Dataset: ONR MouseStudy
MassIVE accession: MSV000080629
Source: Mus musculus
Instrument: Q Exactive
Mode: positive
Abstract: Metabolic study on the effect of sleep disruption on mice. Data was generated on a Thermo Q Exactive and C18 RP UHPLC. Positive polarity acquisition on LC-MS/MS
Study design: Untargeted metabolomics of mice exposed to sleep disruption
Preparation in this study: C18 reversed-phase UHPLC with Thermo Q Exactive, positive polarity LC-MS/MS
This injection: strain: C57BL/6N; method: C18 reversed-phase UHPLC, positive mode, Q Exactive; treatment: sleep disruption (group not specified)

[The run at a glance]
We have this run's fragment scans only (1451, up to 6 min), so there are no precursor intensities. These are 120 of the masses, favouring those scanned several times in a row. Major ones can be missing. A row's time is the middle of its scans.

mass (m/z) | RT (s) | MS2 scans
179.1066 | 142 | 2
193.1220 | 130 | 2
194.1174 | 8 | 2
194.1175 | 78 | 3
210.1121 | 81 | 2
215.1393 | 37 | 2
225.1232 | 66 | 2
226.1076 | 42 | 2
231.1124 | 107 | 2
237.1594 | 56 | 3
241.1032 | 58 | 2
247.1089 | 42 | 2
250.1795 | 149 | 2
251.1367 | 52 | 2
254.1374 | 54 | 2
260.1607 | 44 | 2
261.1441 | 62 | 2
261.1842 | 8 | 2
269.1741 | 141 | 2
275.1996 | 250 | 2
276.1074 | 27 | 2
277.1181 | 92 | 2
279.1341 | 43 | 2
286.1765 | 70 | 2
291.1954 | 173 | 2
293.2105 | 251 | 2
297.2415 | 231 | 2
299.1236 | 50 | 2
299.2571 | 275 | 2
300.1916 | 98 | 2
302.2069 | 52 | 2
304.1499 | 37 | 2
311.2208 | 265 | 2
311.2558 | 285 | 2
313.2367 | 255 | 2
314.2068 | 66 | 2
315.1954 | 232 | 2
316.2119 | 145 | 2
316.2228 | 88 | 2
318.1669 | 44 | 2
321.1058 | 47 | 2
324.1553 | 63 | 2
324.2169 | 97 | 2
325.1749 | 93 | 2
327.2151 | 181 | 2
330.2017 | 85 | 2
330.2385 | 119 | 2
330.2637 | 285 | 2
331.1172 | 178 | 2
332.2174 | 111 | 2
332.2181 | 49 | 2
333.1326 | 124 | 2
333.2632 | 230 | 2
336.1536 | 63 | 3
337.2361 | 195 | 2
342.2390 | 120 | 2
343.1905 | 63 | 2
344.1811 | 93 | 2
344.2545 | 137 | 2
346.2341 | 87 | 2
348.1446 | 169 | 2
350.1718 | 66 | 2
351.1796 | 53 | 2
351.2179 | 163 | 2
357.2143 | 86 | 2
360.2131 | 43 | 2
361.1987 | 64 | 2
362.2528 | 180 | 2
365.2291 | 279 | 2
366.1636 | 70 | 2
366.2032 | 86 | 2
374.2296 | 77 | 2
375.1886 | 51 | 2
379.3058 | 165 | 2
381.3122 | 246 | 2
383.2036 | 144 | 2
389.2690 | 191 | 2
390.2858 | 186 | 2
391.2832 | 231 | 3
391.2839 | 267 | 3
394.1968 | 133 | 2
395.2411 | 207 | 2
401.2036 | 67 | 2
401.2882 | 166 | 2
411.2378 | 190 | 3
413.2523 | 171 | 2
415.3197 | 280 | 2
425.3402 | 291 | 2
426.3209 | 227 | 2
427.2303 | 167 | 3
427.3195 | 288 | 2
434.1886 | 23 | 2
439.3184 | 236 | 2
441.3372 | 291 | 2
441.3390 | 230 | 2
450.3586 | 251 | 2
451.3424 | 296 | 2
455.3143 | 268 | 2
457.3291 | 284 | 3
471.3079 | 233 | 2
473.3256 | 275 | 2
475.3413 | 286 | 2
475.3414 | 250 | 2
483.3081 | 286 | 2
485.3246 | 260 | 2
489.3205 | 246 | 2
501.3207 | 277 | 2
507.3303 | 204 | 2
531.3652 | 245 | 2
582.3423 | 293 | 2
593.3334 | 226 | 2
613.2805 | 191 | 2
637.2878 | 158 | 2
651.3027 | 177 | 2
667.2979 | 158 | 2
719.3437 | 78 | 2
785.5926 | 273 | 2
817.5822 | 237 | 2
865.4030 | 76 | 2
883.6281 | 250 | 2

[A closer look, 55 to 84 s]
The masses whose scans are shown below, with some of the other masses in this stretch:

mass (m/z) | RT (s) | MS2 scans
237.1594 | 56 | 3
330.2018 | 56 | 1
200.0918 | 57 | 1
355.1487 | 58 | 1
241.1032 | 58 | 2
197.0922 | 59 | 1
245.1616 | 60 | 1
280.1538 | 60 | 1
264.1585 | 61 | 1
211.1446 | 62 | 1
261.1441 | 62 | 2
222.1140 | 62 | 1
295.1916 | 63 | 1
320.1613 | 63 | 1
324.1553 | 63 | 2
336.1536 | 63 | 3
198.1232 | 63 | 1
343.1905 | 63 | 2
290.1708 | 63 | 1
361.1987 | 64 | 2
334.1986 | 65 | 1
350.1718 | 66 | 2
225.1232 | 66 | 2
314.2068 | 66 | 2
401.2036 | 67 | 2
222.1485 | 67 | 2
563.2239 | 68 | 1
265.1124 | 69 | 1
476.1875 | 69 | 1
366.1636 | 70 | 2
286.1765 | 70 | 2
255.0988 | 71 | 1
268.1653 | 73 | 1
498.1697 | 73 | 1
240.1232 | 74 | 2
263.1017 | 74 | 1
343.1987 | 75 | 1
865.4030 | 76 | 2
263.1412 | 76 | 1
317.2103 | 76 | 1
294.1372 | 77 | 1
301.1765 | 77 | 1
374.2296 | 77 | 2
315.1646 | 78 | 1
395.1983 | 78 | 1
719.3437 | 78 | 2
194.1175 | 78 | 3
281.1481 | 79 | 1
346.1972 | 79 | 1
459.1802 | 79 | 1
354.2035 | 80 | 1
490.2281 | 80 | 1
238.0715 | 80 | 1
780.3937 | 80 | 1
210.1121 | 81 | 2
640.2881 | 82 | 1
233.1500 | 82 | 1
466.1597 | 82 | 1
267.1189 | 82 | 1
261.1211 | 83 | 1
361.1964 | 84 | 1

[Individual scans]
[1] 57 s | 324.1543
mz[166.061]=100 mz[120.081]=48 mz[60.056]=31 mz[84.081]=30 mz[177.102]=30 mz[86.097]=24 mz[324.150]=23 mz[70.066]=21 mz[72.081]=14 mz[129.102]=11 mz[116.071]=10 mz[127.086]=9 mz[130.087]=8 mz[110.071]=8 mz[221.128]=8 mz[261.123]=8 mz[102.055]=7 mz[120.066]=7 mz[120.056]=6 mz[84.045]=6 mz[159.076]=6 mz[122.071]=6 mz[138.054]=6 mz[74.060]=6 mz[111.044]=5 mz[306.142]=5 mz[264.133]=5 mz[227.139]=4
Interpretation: Likely formula C15H21N3O5 ([M+H]+, ion C15H22N3O5+).
Chance of each structure for C15H21N3O5 [M+H]+: Gly-Phe-Thr, CC(O)C(NC(=O)C(Cc1ccccc1)NC(=O)CN)C(=O)O: 10%; other: 90%
Annotated peaks: 264.133: C13H18N3O3+ (loss of C2H4O2); 261.123: C14H17N2O3+ (loss of CH5NO2); 227.139: C11H19N2O3+ (loss of C4H3NO2); 221.128: C12H17N2O2+ (loss of C3H5NO3); 177.102: C10H13N2O+ (loss of C5H9NO4); 166.061: C7H8N3O2+ (loss of C8H14O3); 159.076: C6H11N2O3+ (loss of C9H11NO2); 138.054: C7H8NO2+ (loss of C8H14N2O3); 130.087: C6H12NO2+ (loss of C9H10N2O3); 129.102: C6H13N2O+ (loss of C9H9NO4); 127.086: C6H11N2O+ (loss of C9H11NO4); 122.071: C6H8N3+; 120.081: C8H10N+; 120.066: C4H10NO3+; 120.056: C6H6N3+; 116.071: C5H10NO2+; 111.044: C6H7O2+; 110.071: C5H8N3+; 102.055: C4H8NO2+; 86.097: C5H12N+; 84.081: C5H10N+; 84.045: C4H6NO+; 74.060: C3H8NO+; 72.081: C4H10N+; 70.066: C4H8N+

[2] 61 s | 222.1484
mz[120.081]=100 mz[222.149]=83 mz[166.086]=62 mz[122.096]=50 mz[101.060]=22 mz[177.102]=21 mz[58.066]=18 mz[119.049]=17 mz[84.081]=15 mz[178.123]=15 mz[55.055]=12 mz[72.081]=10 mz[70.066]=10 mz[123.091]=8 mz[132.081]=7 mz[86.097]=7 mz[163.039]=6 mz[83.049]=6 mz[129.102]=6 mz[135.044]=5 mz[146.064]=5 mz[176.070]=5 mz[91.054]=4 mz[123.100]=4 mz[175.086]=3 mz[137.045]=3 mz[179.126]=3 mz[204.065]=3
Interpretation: Ion formula C13H20NO2+; adduct and structure open.
Annotated peaks: 222.149: C13H20NO2+ (precursor); 178.123: C11H16NO+ (loss of C2H4O); 166.086: C9H12NO2+ (loss of C4H8); 135.044: C8H7O2+ (loss of C5H13N); 132.081: C9H10N+ (loss of C4H10O2); 122.096: C8H12N+ (loss of C5H8O2); 120.081: C8H10N+ (loss of C5H10O2); 119.049: C8H7O+ (loss of C5H13NO); 101.060: C5H9O2+ (loss of C8H11N); 91.054: C7H7+ (loss of C6H13NO2); 86.097: C5H12N+ (loss of C8H8O2); 84.081: C5H10N+ (loss of C8H10O2); 83.049: C5H7O+ (loss of C8H13NO); 72.081: C4H10N+ (loss of C9H10O2); 70.066: C4H8N+ (loss of C9H12O2); 58.066: C3H8N+ (loss of C10H12O2); 55.055: C4H7+ (loss of C9H13NO2)

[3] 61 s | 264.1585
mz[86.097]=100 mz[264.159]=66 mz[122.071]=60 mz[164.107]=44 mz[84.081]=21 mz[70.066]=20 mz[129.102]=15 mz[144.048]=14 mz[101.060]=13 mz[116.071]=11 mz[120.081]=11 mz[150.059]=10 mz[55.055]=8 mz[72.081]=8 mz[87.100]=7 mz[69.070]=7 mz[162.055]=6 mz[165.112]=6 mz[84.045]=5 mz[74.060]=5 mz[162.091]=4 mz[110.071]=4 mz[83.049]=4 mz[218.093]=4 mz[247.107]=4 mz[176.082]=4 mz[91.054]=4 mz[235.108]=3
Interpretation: Ion formula C15H22NO3+; adduct and structure open.
Annotated peaks: 264.159: C15H22NO3+ (precursor); 164.107: C10H14NO+ (loss of C5H8O2); 162.091: C10H12NO+ (loss of C5H10O2); 162.055: C9H8NO2+ (loss of C6H14O); 120.081: C8H10N+ (loss of C7H12O3); 116.071: C5H10NO2+ (loss of C10H12O); 101.060: C5H9O2+ (loss of C10H13NO); 86.097: C5H12N+ (loss of C10H10O3); 84.081: C5H10N+ (loss of C10H12O3); 84.045: C4H6NO+ (loss of C11H16O2); 83.049: C5H7O+ (loss of C10H15NO2); 74.060: C3H8NO+ (loss of C12H14O2); 72.081: C4H10N+ (loss of C11H12O3); 70.066: C4H8N+ (loss of C11H14O3); 69.070: C5H9+ (loss of C10H13NO3); 55.055: C4H7+

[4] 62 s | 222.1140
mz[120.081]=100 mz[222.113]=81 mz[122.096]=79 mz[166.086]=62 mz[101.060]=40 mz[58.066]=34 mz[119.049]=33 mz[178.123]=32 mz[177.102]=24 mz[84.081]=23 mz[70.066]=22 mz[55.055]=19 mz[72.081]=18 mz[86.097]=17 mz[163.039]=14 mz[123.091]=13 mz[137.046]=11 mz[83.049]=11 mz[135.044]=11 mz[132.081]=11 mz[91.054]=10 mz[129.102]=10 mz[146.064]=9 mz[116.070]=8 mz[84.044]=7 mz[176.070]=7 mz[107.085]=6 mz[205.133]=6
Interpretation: Fragments with one fitting formula: 132.081 C9H10N+, 122.096 C8H12N+, 120.081 C8H10N+, 116.070 C5H10NO2+, 107.085 C8H11+, 91.054 C7H7+, 86.097 C5H12N+, 84.081 C5H10N+, 84.044 C4H6NO+, 72.081 C4H10N+, 70.066 C4H8N+, 58.066 C3H8N+, 55.055 C4H7+. Often a marker: 120.081 (phenylalanine immonium), 86.097 (leucine or isoleucine immonium), 84.081 (lysine or pipecolate immonium); isomers are possible.

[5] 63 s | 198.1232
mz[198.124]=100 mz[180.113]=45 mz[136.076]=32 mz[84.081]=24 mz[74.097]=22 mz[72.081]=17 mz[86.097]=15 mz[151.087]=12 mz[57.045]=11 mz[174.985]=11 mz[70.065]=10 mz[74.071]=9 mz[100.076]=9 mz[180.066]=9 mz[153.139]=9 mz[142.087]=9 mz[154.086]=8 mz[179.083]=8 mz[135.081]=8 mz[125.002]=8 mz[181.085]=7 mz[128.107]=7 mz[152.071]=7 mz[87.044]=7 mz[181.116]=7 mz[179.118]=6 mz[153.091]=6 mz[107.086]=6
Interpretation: Ion formula C9H16N3O2+; adduct and structure open.
Annotated peaks: 198.124: C9H16N3O2+ (precursor); 180.113: C9H14N3O+ (loss of H2O); 154.086: C8H12NO2+ (loss of CH4N2); 152.071: C8H10NO2+ (loss of CH6N2); 151.087: C8H11N2O+ (loss of CH5NO); 142.087: C7H12NO2+ (loss of C2H4N2); 136.076: C8H10NO+ (loss of CH6N2O); 128.107: C7H14NO+ (loss of C2H2N2O); 107.086: C8H11+ (loss of CH5N3O2); 100.076: C5H10NO+ (loss of C4H6N2O); 87.044: C4H7O2+ (loss of C5H9N3); 86.097: C5H12N+ (loss of C4H4N2O2); 84.081: C5H10N+ (loss of C4H6N2O2); 74.097: C4H12N+ (loss of C5H4N2O2); 72.081: C4H10N+ (loss of C5H6N2O2); 70.065: C4H8N+ (loss of C5H8N2O2); 57.045: C2H5N2+ (loss of C7H11NO2)

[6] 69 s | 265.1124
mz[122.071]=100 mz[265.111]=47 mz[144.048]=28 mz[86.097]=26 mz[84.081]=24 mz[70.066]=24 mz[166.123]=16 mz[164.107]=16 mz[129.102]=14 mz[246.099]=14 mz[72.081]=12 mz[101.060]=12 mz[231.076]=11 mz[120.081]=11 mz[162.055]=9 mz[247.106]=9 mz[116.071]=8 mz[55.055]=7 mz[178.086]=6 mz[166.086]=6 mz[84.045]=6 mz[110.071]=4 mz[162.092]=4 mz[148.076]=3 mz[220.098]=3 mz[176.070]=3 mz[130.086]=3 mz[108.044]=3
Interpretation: Ion formula C12H17N4OS+; adduct and structure open. Likely class: Diazines.
Annotated peaks: 265.111: C12H17N4OS+ (precursor); 166.123: C10H16NO+ (loss of C2HN3S); 164.107: C10H14NO+ (loss of C2H3N3S); 144.048: C6H10NOS+ (loss of C6H7N3); 129.102: C6H13N2O+ (loss of C6H4N2S); 122.071: C6H8N3+ (loss of C6H9NOS); 120.081: C8H10N+ (loss of C4H7N3OS); 86.097: C5H12N+ (loss of C7H5N3OS); 84.081: C5H10N+ (loss of C7H7N3OS); 84.045: C4H6NO+ (loss of C8H11N3S); 72.081: C4H10N+ (loss of C8H7N3OS); 70.066: C4H8N+ (loss of C8H9N3OS); 55.055: C4H7+

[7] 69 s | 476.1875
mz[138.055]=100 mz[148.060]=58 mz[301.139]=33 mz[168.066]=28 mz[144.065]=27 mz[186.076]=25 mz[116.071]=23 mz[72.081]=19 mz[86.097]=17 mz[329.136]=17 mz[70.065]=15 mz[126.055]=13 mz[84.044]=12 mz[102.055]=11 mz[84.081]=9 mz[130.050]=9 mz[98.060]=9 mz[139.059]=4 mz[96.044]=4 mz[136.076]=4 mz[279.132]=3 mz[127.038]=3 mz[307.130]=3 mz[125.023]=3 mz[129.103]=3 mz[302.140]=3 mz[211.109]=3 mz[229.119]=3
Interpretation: Level 3: C19H29N3O11 | [M+H]+ | (anNAM)-Ae or isomer | CC(=O)NC1C2OCC(O2)C(O)C1OC(C)C(=O)NC(C)C(=O)NC(CCC(=O)O)C(=O)O. Compound class: Organic acids and derivatives / Carboxylic acids and derivatives.
Annotated peaks: 329.136: C14H21N2O7+ (loss of C5H9NO4); 301.139: C13H21N2O6+ (loss of C6H9NO5); 186.076: C8H12NO4+; 168.066: C8H10NO3+; 148.060: C5H10NO4+; 144.065: C6H10NO3+; 138.055: C7H8NO2+; 130.050: C5H8NO3+; 129.103: C6H13N2O+; 126.055: C6H8NO2+; 116.071: C5H10NO2+; 102.055: C4H8NO2+; 98.060: C5H8NO+; 84.081: C5H10N+

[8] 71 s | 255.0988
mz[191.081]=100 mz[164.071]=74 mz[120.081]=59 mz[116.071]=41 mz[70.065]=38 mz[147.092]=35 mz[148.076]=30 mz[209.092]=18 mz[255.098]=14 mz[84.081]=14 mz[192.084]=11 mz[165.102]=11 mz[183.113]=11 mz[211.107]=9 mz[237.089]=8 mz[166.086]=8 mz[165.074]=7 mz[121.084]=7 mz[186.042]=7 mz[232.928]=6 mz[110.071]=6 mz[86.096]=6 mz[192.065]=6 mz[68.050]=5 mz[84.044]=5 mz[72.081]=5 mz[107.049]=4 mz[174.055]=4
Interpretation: Ion formula C11H15N2O5+; adduct and structure open. Likely class: Carboxylic acids and derivatives.
Annotated peaks: 255.098: C11H15N2O5+ (precursor); 211.107: C10H15N2O3+ (loss of CO2); 209.092: C10H13N2O3+ (loss of CH2O2); 192.065: C10H10NO3+ (loss of CH5NO2); 191.081: C10H11N2O2+ (loss of CH2O2 + H2O); 183.113: C9H15N2O2+ (loss of C2O3); 174.055: C10H8NO2+; 166.086: C9H12NO2+ (loss of C2H3NO3); 165.102: C9H13N2O+ (loss of C2H2O4); 164.071: C9H10NO2+ (loss of C2H5NO3); 148.076: C9H10NO+ (loss of C2H5NO4); 147.092: C9H11N2+ (loss of C2H4O5); 120.081: C8H10N+ (loss of C3H5NO5); 116.071: C5H10NO2+ (loss of C6H5NO3); 107.049: C7H7O+ (loss of C4H8N2O4); 86.096: C5H12N+ (loss of C6H3NO5); 84.081: C5H10N+ (loss of C6H5NO5); 84.044: C4H6NO+ (loss of C7H9NO4); 72.081: C4H10N+ (loss of C7H5NO5); 70.065: C4H8N+ (loss of C7H7NO5); 68.050: C4H6N+ (loss of C7H9NO5)

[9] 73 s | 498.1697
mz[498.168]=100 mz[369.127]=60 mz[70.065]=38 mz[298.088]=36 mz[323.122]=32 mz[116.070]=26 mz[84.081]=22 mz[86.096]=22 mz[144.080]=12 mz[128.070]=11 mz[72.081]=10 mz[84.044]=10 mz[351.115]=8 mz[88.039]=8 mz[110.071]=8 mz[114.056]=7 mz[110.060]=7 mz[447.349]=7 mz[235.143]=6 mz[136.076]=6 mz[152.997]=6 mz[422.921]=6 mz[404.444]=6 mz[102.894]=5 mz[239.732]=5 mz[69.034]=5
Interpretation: Appears at about the same time as scan 7, and together they fit one molecule, C19H29N3O11, as [M+H]+ there and [M+Na]+ here. Likely (anNAM)-Ae, CC(=O)NC1C2OCC(O2)C(O)C1OC(C)C(=O)NC(C)C(=O)NC(CCC(=O)O)C(=O)O or a close isomer (C19H29N3O11, [M+Na]+). Likely class: Carboxylic acids and derivatives. This ion alone may not settle the call.
Annotated peaks: 498.168: C19H29N3NaO11+ (precursor); 369.127: C14H22N2NaO8+ (loss of C5H7NO3); 351.115: C14H20N2NaO7+ (loss of C5H9NO4); 323.122: C13H20N2NaO6+ (loss of C6H9NO5); 144.080: C10H10N+; 136.076: C8H10NO+; 128.070: C6H10NO2+; 116.070: C5H10NO2+; 114.056: C5H8NO2+; 110.071: C5H8N3+; 110.060: C6H8NO+; 88.039: C3H6NO2+; 86.096: C5H12N+; 84.081: C5H10N+; 84.044: C4H6NO+; 72.081: C4H10N+; 70.065: C4H8N+; 69.034: C4H5O+

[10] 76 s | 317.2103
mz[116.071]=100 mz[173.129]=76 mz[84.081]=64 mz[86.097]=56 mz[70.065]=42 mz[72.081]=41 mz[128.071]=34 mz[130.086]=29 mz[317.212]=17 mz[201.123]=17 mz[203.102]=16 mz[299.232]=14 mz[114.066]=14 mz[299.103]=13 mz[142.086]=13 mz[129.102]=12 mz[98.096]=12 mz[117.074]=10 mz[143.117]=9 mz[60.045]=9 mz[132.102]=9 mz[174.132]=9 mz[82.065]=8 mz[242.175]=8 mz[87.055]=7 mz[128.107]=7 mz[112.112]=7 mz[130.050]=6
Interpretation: Fragments with one fitting formula: 116.071 C5H10NO2+, 112.112 C7H14N+, 98.096 C6H12N+, 87.055 C3H7N2O+, 86.097 C5H12N+, 84.081 C5H10N+, 82.065 C5H8N+, 72.081 C4H10N+, 70.065 C4H8N+, 60.045 C2H6NO+. Often a marker: 86.097 (leucine or isoleucine immonium), 84.081 (lysine or pipecolate immonium), 70.065 (proline immonium); isomers are possible.

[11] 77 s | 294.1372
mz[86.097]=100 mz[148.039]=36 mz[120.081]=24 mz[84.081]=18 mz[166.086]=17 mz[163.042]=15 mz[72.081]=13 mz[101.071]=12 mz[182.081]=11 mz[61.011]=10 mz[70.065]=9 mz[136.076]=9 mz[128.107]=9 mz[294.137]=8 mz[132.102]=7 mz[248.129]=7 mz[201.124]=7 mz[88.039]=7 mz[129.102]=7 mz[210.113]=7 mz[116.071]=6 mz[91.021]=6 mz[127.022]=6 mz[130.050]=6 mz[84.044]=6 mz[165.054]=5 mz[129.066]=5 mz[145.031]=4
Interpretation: Fragments with one fitting formula: 130.050 C5H8NO3+, 120.081 C8H10N+, 116.071 C5H10NO2+, 101.071 C4H9N2O+, 88.039 C3H6NO2+, 86.097 C5H12N+, 84.081 C5H10N+, 84.044 C4H6NO+, 72.081 C4H10N+, 70.065 C4H8N+. Often a marker: 120.081 (phenylalanine immonium), 86.097 (leucine or isoleucine immonium), 84.081 (lysine or pipecolate immonium); isomers are possible. Candidate ion formulas, none certain: C12H24NO5S+, score 0.47.

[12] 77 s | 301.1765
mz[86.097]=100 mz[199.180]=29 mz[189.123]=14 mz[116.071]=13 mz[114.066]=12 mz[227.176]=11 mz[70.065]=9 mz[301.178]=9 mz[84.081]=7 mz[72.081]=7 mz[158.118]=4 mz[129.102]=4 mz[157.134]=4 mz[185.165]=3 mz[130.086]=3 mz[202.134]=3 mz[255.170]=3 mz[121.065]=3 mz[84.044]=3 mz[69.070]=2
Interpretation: Likely formula C14H24N2O5 ([M+H]+, ion C14H25N2O5+). A better scan would help confirm this.
Annotated peaks: 301.178: C14H25N2O5+ (precursor); 227.176: C12H23N2O2+ (loss of C2H2O3); 199.180: C11H23N2O+ (loss of C3H2O4); 189.123: C8H17N2O3+ (loss of C6H8O2); 158.118: C8H16NO2+ (loss of C6H9NO3); 116.071: C5H10NO2+ (loss of C9H15NO3); 86.097: C5H12N+; 84.081: C5H10N+; 72.081: C4H10N+; 70.065: C4H8N+

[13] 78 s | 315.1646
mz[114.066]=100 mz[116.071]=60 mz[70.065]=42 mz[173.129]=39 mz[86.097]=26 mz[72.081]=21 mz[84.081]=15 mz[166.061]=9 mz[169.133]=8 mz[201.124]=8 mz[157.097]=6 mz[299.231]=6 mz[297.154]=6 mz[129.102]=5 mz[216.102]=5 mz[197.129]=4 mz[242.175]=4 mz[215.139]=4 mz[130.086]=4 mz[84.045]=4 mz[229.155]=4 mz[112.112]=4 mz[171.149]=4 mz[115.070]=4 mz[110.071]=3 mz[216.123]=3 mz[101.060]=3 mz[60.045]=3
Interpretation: Fragments with one fitting formula: 116.071 C5H10NO2+, 86.097 C5H12N+, 84.081 C5H10N+, 72.081 C4H10N+, 70.065 C4H8N+. Often a marker: 86.097 (leucine or isoleucine immonium), 84.081 (lysine or pipecolate immonium), 70.065 (proline immonium); isomers are possible. Candidate ion formulas, none certain: C13H23N4O5+, score 0.44.

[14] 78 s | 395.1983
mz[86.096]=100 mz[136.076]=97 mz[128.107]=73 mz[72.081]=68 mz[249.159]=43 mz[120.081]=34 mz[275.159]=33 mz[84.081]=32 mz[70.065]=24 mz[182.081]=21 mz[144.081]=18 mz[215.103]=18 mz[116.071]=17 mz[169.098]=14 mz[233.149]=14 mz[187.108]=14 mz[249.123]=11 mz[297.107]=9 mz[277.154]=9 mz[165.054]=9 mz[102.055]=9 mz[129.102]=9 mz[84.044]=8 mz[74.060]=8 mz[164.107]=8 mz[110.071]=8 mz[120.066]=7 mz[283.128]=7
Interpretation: Fragments with one fitting formula: 144.081 C10H10N+, 120.081 C8H10N+, 120.066 C4H10NO3+, 116.071 C5H10NO2+, 102.055 C4H8NO2+, 86.096 C5H12N+, 84.081 C5H10N+, 84.044 C4H6NO+, 74.060 C3H8NO+, 72.081 C4H10N+, 70.065 C4H8N+. Often a marker: 120.081 (phenylalanine immonium), 86.096 (leucine or isoleucine immonium), 84.081 (lysine or pipecolate immonium); isomers are possible. Candidate ion formulas, none certain: C20H31N2O4S+, score 0.11.

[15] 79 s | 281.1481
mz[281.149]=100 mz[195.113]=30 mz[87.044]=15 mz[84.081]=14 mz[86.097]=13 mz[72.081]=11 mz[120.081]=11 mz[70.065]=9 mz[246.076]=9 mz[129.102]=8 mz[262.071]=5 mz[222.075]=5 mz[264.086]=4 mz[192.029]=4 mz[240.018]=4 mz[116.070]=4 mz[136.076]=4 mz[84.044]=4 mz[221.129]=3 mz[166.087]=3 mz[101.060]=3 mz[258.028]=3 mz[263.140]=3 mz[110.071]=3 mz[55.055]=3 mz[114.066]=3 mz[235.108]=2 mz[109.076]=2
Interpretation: Best ion formula, uncertain: C14H21N2O4+.
Annotated peaks: 281.149: C14H21N2O4+ (precursor); 263.140: C14H19N2O3+ (loss of H2O); 235.108: C12H15N2O3+ (loss of C2H6O); 222.075: C11H12NO4+ (loss of C3H9N); 221.129: C12H17N2O2+ (loss of C2H4O2); 195.113: C10H15N2O2+ (loss of C4H6O2); 166.087: C9H12NO2+ (loss of C5H9NO2); 136.076: C8H10NO+ (loss of C6H11NO3); 129.102: C6H13N2O+ (loss of C8H8O3); 120.081: C8H10N+ (loss of C6H11NO4); 116.070: C5H10NO2+ (loss of C9H11NO2); 109.076: C6H9N2+ (loss of C8H12O4); 101.060: C5H9O2+ (loss of C9H12N2O2); 87.044: C4H7O2+ (loss of C10H14N2O2); 86.097: C5H12N+ (loss of C9H9NO4); 84.081: C5H10N+ (loss of C9H11NO4); 84.044: C4H6NO+ (loss of C10H15NO3); 72.081: C4H10N+; 70.065: C4H8N+; 55.055: C4H7+

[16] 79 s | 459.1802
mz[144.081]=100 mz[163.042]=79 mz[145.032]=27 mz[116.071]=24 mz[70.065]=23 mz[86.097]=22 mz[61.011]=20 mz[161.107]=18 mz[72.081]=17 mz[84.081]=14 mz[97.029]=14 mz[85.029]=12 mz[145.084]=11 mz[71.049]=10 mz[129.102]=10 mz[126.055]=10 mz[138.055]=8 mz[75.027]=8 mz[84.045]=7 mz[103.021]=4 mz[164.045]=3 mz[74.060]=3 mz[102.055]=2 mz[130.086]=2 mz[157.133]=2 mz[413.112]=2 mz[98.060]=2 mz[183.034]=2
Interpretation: Fragments with one fitting formula: 161.107 C10H13N2+, 144.081 C10H10N+, 116.071 C5H10NO2+, 86.097 C5H12N+, 85.029 C4H5O2+, 84.081 C5H10N+, 84.045 C4H6NO+, 72.081 C4H10N+, 71.049 C4H7O+, 70.065 C4H8N+. Often a marker: 86.097 (leucine or isoleucine immonium), 70.065 (proline immonium); isomers are possible.

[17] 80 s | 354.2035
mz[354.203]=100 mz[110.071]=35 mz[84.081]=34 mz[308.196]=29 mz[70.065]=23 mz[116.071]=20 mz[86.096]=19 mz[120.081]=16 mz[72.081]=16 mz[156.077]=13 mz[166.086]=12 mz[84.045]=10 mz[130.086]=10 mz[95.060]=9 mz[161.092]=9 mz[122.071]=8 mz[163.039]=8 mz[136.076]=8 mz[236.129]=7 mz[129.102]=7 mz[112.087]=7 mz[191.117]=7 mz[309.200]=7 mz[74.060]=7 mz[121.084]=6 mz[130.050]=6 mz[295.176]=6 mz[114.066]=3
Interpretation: Likely formula C17H27N3O5 ([M+H]+, ion C17H28N3O5+).
Annotated peaks: 354.203: C17H28N3O5+ (precursor); 308.196: C16H26N3O3+ (loss of CH2O2); 295.176: C16H25NO4+•; 236.129: C13H18NO3+ (loss of C4H10N2O2); 191.117: C11H15N2O+ (loss of C6H13NO4); 166.086: C9H12NO2+ (loss of C8H16N2O3); 163.039: C9H7O3+ (loss of C8H21N3O2); 161.092: C6H13N2O3+ (loss of C11H15NO2); 156.077: C6H10N3O2+ (loss of C11H18O3); 136.076: C8H10NO+; 130.086: C6H12NO2+; 130.050: C5H8NO3+; 129.102: C6H13N2O+; 122.071: C6H8N3+; 120.081: C8H10N+; 116.071: C5H10NO2+; 114.066: C4H8N3O+; 112.087: C5H10N3+; 110.071: C5H8N3+; 95.060: C5H7N2+; 86.096: C5H12N+; 84.081: C5H10N+; 84.045: C4H6NO+; 74.060: C3H8NO+; 72.081: C4H10N+; 70.065: C4H8N+

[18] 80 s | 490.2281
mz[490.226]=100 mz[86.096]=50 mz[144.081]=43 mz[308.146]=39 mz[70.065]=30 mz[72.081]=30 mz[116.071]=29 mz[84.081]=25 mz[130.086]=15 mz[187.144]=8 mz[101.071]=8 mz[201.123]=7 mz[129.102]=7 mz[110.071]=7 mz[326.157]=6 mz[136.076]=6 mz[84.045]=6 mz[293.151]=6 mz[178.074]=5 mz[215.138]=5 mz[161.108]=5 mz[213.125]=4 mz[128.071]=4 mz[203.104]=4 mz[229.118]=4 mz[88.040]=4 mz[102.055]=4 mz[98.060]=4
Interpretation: Ion formula C22H36NO11+; adduct and structure open. Likely class: Prenol lipids. A better scan would help confirm this.
Chance of each structure: C=CC1C(OC2OC(CO)C(O)C(O)C2O)OC=C(C(=O)OC)C1CC(=O)OCC[N+](C)(C)C as [M]+ (in silico): 12%; C=C(C)CCOC(=O)CC1C(C(=O)OC)=COC(OC2OC(CO)C(O)C(O)C2O)C1=CC as [M+NH4]+: 11%; other: 77%
Annotated peaks: 490.226: C22H36NO11+ (precursor); 144.081: C10H10N+; 136.076: C8H10NO+; 130.086: C6H12NO2+; 128.071: C6H10NO2+; 116.071: C5H10NO2+; 102.055: C4H8NO2+; 98.060: C5H8NO+; 88.040: C3H6NO2+; 86.096: C5H12N+; 84.081: C5H10N+; 84.045: C4H6NO+; 72.081: C4H10N+; 70.065: C4H8N+

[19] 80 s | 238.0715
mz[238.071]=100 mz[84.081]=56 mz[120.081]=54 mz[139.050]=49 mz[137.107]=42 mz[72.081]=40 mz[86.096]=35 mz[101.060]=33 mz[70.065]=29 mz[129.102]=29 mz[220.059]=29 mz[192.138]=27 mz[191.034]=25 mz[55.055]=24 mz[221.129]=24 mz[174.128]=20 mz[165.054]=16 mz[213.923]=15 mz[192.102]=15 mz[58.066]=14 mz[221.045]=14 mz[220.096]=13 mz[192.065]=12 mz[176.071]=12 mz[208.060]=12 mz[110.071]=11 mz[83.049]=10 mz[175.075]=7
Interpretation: Best ion formula, uncertain: C11H12NO5+.

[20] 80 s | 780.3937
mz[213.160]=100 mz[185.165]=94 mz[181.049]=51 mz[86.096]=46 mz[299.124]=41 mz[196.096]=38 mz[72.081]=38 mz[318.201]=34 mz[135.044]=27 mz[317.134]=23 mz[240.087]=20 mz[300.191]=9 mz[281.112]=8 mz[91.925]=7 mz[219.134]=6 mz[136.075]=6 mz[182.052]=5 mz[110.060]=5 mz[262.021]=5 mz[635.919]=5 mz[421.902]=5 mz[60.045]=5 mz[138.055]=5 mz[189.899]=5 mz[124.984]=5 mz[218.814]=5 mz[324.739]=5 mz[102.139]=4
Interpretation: Fragments with one fitting formula: 86.096 C5H12N+, 72.081 C4H10N+. Often a marker: 86.096 (leucine or isoleucine immonium); isomers are possible.

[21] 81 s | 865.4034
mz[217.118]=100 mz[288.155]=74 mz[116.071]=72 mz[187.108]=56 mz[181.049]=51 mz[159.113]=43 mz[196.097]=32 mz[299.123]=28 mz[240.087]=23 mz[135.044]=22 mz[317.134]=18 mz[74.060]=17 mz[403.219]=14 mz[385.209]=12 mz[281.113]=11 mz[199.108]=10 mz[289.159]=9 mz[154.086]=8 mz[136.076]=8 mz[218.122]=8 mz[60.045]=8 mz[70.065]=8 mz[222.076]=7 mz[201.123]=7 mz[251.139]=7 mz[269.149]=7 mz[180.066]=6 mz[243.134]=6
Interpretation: Fragments with one fitting formula: 116.071 C5H10NO2+, 74.060 C3H8NO+, 70.065 C4H8N+, 60.045 C2H6NO+.

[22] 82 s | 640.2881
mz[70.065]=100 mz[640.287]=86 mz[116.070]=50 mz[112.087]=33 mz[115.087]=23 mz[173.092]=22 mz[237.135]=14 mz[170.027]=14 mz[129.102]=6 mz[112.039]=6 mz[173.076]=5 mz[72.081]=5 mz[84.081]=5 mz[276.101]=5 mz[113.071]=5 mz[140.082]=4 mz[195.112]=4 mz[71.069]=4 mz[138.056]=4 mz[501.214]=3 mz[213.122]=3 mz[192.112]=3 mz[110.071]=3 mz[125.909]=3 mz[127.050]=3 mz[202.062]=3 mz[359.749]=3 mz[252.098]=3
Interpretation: Fragments with one fitting formula: 173.092 C7H13N2O3+, 116.070 C5H10NO2+, 115.087 C5H11N2O+, 112.039 C5H6NO2+, 84.081 C5H10N+, 72.081 C4H10N+, 70.065 C4H8N+. Often a marker: 70.065 (proline immonium); isomers are possible.

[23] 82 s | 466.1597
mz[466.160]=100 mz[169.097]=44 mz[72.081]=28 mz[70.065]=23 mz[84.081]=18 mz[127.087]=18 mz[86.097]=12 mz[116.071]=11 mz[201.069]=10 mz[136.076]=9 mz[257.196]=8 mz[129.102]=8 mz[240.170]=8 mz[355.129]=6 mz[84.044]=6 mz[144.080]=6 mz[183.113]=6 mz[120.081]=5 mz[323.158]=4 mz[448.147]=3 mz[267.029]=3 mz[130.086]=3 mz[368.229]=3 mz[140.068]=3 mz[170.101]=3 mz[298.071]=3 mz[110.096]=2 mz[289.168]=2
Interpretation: Fragments with one fitting formula: 144.080 C10H10N+, 120.081 C8H10N+, 116.071 C5H10NO2+, 110.096 C7H12N+, 86.097 C5H12N+, 84.081 C5H10N+, 84.044 C4H6NO+, 72.081 C4H10N+, 70.065 C4H8N+. Often a marker: 86.097 (leucine or isoleucine immonium), 84.081 (lysine or pipecolate immonium), 70.065 (proline immonium); isomers are possible. Candidate ion formulas, none certain: C24H24N3O7+, score 0.44.

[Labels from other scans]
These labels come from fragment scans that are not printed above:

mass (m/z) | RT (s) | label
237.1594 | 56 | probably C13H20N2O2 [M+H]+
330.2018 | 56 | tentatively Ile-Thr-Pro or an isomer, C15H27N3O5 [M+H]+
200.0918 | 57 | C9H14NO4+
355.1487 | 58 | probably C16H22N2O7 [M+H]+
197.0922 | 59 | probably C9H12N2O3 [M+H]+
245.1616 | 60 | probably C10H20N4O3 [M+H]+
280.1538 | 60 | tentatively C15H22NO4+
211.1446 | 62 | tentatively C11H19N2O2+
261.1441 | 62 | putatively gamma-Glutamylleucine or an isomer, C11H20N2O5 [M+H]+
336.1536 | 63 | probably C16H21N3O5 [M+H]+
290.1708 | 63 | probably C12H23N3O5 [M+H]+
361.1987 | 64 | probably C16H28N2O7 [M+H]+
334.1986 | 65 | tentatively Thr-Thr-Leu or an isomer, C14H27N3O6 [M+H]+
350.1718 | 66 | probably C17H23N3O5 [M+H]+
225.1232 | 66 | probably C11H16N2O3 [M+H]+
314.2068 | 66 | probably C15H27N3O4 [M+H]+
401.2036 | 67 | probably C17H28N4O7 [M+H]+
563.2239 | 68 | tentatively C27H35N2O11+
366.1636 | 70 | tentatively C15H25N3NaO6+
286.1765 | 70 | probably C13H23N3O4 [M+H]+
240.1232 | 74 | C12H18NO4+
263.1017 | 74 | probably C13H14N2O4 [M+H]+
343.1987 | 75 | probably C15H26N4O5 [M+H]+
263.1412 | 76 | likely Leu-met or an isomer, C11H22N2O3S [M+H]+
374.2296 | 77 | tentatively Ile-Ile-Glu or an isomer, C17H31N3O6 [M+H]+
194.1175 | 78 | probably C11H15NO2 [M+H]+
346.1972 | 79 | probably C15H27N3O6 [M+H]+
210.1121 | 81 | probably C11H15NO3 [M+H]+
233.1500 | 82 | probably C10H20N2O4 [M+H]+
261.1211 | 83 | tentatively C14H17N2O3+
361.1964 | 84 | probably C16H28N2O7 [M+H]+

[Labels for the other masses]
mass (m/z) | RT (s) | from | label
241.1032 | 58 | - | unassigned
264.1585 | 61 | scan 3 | C15H22NO3+
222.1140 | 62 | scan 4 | unassigned
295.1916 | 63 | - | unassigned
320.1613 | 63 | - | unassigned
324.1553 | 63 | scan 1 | probably C15H21N3O5 [M+H]+
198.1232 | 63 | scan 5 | C9H16N3O2+
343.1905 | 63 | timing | probably [M+H-H2O]+ of the molecule that gives 361.1987 (C16H28N2O7)
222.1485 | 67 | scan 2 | C13H20NO2+
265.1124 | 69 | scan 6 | C12H17N4OS+
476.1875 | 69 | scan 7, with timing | probably [M+H]+ of the molecule that gives 498.1697 (likely (anNAM)-Ae or an isomer)
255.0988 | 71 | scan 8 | C11H15N2O5+
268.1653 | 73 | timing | probably [M+H-H2O]+ of the molecule that gives 286.1765 (C13H23N3O4)
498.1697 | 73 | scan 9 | likely (anNAM)-Ae or an isomer, C19H29N3O11 [M+Na]+
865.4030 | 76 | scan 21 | unassigned
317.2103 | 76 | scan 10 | unassigned
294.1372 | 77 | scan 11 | unassigned
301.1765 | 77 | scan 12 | probably C14H24N2O5 [M+H]+
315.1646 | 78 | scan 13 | unassigned
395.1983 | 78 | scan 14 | unassigned
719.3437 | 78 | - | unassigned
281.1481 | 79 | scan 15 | tentatively C14H21N2O4+
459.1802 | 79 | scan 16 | unassigned
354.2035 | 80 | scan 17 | probably C17H27N3O5 [M+H]+
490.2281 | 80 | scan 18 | probably C22H36NO11+
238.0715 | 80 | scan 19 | tentatively C11H12NO5+
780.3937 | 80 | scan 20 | unassigned
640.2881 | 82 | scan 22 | unassigned
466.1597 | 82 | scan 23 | unassigned
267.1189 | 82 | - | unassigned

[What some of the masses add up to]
- At 64 s, 2 masses probably come from one molecule, C16H28N2O7: 361.1987 [M+H]+ and 343.1905 [M+H-H2O]+.
- At 70 s, 2 masses probably come from one molecule, C13H23N3O4: 286.1765 [M+H]+ and 268.1653 [M+H-H2O]+.
- At 73 s, 2 masses probably come from one molecule, likely (anNAM)-Ae or an isomer (C19H29N3O11): 498.1697 [M+Na]+ and 476.1875 [M+H]+.